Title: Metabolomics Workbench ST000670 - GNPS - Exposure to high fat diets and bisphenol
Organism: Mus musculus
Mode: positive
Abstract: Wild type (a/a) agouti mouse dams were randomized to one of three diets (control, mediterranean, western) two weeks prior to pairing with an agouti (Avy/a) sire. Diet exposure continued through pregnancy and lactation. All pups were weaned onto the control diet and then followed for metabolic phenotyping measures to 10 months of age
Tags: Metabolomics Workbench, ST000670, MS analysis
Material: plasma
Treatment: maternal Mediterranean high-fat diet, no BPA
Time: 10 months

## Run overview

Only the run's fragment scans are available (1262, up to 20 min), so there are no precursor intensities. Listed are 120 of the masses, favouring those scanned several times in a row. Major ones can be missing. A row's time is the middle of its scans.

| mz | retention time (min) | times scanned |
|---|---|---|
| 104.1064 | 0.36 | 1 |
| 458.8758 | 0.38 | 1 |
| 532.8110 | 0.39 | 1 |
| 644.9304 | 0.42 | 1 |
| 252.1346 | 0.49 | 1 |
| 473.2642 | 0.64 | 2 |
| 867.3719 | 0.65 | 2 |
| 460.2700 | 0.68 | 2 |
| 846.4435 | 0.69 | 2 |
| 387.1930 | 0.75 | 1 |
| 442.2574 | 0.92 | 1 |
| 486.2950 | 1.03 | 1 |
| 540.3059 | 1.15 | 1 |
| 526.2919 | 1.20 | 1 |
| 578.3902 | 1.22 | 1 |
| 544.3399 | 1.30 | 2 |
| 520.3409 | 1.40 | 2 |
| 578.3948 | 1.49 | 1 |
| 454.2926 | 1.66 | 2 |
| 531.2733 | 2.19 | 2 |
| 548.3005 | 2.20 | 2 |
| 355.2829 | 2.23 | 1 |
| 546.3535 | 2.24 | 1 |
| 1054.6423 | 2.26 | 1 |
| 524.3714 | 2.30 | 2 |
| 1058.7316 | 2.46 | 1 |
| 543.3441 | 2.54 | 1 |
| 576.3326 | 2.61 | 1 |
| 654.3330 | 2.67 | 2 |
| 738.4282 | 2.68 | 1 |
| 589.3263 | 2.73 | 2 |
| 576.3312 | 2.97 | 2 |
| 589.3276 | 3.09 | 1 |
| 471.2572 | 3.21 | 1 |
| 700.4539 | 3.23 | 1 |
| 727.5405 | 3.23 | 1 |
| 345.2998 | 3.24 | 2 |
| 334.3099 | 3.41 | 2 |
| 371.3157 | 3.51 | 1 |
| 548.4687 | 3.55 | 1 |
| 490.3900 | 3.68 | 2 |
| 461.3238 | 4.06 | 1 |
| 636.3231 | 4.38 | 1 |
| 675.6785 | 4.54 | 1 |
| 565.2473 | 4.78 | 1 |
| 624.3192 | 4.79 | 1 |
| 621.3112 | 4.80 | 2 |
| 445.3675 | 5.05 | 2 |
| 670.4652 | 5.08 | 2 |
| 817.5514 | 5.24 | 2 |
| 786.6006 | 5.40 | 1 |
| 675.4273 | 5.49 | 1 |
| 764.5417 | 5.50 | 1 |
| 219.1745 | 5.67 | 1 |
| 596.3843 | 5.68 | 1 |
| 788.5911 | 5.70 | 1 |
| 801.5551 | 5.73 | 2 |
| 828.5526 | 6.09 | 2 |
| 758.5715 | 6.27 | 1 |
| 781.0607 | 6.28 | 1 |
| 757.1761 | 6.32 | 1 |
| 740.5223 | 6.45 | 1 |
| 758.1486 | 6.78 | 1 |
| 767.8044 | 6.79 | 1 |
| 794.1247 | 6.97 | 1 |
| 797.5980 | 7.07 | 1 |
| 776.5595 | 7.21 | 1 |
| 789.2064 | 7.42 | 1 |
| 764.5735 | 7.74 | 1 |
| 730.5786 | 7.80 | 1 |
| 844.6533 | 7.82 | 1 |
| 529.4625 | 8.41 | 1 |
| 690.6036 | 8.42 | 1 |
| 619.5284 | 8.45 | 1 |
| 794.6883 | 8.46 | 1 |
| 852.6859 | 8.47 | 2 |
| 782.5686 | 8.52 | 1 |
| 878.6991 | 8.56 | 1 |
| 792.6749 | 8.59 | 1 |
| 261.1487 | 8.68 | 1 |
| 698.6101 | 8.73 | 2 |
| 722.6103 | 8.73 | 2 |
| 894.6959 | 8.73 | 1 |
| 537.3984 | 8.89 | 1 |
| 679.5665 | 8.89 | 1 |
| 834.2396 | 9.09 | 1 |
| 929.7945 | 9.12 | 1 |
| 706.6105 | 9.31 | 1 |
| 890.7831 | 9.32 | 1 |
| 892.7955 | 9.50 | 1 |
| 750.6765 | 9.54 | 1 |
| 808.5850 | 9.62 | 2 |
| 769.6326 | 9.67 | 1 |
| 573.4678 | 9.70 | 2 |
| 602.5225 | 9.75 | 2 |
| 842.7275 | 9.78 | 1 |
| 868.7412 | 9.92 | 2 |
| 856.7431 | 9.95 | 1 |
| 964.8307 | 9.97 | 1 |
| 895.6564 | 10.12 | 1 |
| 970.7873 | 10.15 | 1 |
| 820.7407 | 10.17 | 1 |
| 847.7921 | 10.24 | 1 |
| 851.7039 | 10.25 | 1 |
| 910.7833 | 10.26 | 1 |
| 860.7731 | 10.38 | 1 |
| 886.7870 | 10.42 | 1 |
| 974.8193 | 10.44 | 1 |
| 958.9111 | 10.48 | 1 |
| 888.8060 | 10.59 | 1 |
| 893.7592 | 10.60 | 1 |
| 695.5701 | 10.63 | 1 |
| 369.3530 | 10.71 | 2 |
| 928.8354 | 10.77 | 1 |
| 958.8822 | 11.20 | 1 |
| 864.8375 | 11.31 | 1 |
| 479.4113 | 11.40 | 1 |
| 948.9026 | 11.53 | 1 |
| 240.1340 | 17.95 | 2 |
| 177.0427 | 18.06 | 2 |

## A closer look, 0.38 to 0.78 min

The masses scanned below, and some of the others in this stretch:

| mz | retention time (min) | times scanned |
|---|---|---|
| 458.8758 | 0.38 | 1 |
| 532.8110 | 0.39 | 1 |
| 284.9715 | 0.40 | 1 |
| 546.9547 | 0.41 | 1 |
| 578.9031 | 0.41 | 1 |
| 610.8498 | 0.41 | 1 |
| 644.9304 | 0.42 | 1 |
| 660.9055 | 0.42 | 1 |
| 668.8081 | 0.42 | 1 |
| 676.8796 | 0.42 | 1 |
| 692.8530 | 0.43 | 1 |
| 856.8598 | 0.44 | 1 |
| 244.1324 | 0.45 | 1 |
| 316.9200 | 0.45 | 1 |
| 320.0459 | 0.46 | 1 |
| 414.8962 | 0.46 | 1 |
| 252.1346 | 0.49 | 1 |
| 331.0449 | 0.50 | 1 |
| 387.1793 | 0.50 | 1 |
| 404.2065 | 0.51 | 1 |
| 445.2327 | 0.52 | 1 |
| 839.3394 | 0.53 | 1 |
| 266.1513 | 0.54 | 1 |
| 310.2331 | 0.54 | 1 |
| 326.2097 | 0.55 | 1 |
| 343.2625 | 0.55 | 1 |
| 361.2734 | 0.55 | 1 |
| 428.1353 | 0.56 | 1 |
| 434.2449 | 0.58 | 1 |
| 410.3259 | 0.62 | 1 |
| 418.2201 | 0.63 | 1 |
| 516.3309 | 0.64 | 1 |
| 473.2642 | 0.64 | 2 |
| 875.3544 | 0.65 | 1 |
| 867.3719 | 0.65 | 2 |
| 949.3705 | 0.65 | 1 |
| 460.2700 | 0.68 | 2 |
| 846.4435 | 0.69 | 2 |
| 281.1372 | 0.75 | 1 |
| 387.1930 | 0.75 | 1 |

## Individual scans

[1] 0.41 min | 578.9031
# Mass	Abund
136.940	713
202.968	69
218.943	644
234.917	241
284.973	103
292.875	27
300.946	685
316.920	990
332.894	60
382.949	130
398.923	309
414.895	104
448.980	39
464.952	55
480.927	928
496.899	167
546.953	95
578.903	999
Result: Reads as inorganic or metal-containing ion.

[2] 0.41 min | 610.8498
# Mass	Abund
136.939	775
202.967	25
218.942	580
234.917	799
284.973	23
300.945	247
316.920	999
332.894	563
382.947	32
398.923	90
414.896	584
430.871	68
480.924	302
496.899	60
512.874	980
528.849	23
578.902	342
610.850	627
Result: Reads as inorganic or metal-containing ion.

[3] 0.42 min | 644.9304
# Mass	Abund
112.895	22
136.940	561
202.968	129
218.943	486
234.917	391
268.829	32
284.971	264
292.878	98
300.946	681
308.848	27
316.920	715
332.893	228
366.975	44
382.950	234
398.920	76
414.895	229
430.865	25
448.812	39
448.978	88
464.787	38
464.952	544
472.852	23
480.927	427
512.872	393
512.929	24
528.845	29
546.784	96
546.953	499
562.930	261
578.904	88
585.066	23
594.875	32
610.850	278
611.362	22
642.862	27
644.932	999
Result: Reads as inorganic or metal-containing ion.

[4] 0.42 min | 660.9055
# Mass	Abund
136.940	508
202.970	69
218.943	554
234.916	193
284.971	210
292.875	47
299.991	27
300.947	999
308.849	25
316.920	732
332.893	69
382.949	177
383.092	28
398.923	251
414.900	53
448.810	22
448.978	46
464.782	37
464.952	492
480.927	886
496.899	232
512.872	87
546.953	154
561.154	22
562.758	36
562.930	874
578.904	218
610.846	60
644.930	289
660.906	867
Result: Reads as inorganic or metal-containing ion.

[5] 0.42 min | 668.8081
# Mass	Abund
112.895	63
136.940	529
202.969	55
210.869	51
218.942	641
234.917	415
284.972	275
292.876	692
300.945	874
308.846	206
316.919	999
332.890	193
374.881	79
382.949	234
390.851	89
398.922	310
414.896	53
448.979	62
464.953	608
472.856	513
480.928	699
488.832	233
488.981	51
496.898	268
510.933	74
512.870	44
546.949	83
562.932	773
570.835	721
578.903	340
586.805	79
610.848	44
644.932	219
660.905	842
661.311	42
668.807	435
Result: Reads as inorganic or metal-containing ion.

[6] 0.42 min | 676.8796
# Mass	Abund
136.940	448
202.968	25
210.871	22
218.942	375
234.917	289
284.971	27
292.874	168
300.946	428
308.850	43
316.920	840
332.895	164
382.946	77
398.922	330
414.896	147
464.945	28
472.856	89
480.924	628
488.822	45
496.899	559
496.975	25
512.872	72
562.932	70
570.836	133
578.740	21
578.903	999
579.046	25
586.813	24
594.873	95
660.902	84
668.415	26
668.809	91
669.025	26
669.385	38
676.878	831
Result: Reads as inorganic or metal-containing ion.

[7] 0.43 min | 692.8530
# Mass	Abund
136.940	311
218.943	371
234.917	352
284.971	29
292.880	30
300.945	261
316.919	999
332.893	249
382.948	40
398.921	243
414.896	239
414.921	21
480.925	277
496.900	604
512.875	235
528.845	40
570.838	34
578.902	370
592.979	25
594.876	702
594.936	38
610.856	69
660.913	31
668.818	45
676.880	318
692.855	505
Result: Reads as inorganic or metal-containing ion.

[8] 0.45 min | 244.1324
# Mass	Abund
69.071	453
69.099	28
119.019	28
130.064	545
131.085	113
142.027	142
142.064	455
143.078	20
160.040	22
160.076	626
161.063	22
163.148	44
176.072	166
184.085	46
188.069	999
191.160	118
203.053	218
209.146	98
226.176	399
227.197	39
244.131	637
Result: Precursor loses C4H8 to 188.069. Small ions: 69.071 C5H9+. Formula: undetermined. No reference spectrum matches.

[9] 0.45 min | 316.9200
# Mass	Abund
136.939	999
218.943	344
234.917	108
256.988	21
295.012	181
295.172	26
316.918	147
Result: Probably not a sample metabolite as such: salt cluster ion, C4H9O8PNaK2+.

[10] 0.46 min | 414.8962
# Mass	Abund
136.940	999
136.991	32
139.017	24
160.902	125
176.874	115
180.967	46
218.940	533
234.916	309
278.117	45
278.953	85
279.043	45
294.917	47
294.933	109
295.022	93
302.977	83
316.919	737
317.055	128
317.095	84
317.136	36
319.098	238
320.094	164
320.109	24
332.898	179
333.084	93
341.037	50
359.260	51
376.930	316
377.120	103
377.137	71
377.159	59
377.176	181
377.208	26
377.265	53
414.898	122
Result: Reads as inorganic or metal-containing ion. A better scan would help confirm this.

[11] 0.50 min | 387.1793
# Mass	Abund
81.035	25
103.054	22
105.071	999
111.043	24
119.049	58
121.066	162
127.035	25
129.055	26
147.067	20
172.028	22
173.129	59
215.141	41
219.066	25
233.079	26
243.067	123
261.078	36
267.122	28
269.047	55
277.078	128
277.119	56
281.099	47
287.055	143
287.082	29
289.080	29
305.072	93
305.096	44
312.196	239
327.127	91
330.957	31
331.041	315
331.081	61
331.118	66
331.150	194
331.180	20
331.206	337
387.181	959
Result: Tentatively Cc1ccc(C2OC3COC(c4ccc(C)cc4)OC3C(C(O)CO)O2)cc1 (C22H26O6, [M+H]+).
Chance of each structure for C22H26O6 [M+H]+: 0.67 Cc1ccc(C2OC3COC(c4ccc(C)cc4)OC3C(C(O)CO)O2)cc1; 0.33 something else
Annotated peaks: 387.181 C22H27O6+ (precursor); 331.118 C18H19O6+ (C4H8 lost); 287.055 C15H11O6+; 243.067 C14H11O4+; 121.066 C8H9O+; 119.049 C8H7O+; 105.071 C8H9+

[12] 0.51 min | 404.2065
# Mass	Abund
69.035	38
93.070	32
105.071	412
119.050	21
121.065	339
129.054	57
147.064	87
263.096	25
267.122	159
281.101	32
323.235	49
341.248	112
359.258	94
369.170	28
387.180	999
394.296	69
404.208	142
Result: Appears at about the same time as scan 11, and together they fit one molecule, C22H26O6, as [M+H]+ there and [M+NH4]+ here. So this ion is probably C22H30NO6+.
Chance of each structure for C22H26O6 [M+NH4]+: 0.47 Cc1ccc(C2OC3COC(c4ccc(C)cc4)OC3C(C(O)CO)O2)cc1; 0.06 Cc1cccc(C2OC3COC(c4cccc(C)c4)OC3C(C(O)CO)O2)c1; 0.05 Cc1ccccc1C1OC2COC(c3ccccc3C)OC2C(C(O)CO)O1; 0.04 Cc1ccc(C2OCC(C3OC(c4ccc(C)cc4)OC3C(O)CO)O2)cc1; 0.38 something else
Annotated peaks: 404.208 C22H30NO6+ (precursor); 387.180 C22H27O6+ (NH3 lost); 267.122 C14H19O5+; 147.064 C6H11O4+; 129.054 C6H9O3+; 121.065 C8H9O+; 105.071 C8H9+

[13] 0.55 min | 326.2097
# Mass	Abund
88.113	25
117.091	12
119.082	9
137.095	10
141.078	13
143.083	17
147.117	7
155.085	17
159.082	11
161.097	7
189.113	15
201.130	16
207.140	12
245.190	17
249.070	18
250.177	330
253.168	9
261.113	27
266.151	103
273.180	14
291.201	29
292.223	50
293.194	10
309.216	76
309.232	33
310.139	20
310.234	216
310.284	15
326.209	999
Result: Precursor loses H2S to 292.223. Small ions: 88.113 C5H14N+. Formula: undetermined. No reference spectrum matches.

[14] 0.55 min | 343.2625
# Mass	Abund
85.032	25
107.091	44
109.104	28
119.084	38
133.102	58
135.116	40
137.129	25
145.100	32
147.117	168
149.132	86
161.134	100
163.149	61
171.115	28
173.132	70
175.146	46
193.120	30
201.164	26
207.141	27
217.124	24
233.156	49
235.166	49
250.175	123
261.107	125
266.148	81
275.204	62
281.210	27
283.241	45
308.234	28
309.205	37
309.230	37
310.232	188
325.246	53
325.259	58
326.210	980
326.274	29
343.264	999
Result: Tentative composition C23H35O2+. This ion alone may not settle the call.

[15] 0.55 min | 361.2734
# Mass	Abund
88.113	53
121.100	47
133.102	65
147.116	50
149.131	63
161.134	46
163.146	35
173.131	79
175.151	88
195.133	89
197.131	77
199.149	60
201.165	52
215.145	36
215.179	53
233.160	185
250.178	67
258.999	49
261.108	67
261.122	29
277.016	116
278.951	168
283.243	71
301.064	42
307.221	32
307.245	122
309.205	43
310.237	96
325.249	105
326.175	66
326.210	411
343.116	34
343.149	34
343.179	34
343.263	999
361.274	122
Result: Likely formula C23H36O3 ([M+H]+, ion C23H37O3+).
Annotated peaks: 361.274 C23H37O3+ (precursor); 343.263 C23H35O2+ (H2O lost); 307.245 C23H31+ (3 H2O lost); 283.243 C21H31+ (C2H6O3 lost); 215.179 C16H23+; 201.165 C15H21+; 199.149 C15H19+; 147.116 C11H15+; 133.102 C10H13+

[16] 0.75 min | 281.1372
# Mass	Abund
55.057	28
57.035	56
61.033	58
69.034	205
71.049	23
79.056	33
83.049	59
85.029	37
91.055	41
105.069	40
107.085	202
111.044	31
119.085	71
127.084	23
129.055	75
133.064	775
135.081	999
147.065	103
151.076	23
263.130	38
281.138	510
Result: Ion formula C15H21O5+; adduct and structure open.
Annotated peaks: 281.138 C15H21O5+ (precursor); 147.065 C6H11O4+; 135.081 C9H11O+; 133.064 C9H9O+; 129.055 C6H9O3+; 119.085 C9H11+; 107.085 C8H11+; 91.055 C7H7+; 83.049 C5H7O+; 69.034 C4H5O+

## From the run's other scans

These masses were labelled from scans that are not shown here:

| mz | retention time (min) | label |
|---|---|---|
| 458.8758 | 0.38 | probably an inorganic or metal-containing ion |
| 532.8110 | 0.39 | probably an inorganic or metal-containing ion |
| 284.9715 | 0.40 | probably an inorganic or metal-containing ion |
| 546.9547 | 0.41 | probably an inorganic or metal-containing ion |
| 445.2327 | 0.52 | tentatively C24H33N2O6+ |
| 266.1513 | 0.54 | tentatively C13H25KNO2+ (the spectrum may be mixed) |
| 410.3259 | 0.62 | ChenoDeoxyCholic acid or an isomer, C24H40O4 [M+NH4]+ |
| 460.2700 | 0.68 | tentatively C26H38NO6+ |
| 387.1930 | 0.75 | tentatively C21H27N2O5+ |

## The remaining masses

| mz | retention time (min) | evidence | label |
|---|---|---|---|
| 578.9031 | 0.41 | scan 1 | probably an inorganic or metal-containing ion |
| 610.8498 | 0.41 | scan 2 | probably an inorganic or metal-containing ion |
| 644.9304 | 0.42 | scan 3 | probably an inorganic or metal-containing ion |
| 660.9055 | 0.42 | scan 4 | probably an inorganic or metal-containing ion |
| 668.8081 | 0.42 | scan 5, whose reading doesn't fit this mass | no label |
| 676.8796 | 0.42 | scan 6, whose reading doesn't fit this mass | no label |
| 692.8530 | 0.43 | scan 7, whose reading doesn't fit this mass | no label |
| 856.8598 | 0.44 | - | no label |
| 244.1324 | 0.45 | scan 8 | no label |
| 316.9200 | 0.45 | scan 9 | probably a salt cluster ion |
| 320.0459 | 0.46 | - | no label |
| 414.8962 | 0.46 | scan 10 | probably an inorganic or metal-containing ion |
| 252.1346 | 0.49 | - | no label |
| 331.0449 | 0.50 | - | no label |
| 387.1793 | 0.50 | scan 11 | tentatively Cc1ccc(C2OC3COC(c4ccc(C)cc4)OC3C(C(O)CO)O2)cc1, C22H26O6 [M+H]+ |
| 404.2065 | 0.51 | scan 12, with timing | probably [M+NH4]+ of the molecule that gives 387.1793 (C22H26O6) |
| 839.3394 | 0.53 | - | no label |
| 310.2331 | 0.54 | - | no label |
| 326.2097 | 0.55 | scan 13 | no label |
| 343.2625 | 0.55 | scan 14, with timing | probably [M+H-H2O]+ of the molecule that gives 361.2734 (C23H36O3) |
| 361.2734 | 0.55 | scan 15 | probably C23H36O3 [M+H]+ |
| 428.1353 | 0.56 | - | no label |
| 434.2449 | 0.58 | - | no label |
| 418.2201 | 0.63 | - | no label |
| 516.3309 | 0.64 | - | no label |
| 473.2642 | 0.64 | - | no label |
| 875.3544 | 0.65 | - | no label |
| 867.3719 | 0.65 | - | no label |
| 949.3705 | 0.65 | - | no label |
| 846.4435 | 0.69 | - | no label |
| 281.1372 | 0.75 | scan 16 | C15H21O5+ |

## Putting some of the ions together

- At 0.50 min, 2 masses probably come from one molecule, tentatively Cc1ccc(C2OC3COC(c4ccc(C)cc4)OC3C(C(O)CO)O2)cc1 (C22H26O6): 387.1793 [M+H]+ and 404.2065 [M+NH4]+.
- At 0.55 min, 2 masses probably come from one molecule, C23H36O3: 361.2734 [M+H]+ and 343.2625 [M+H-H2O]+.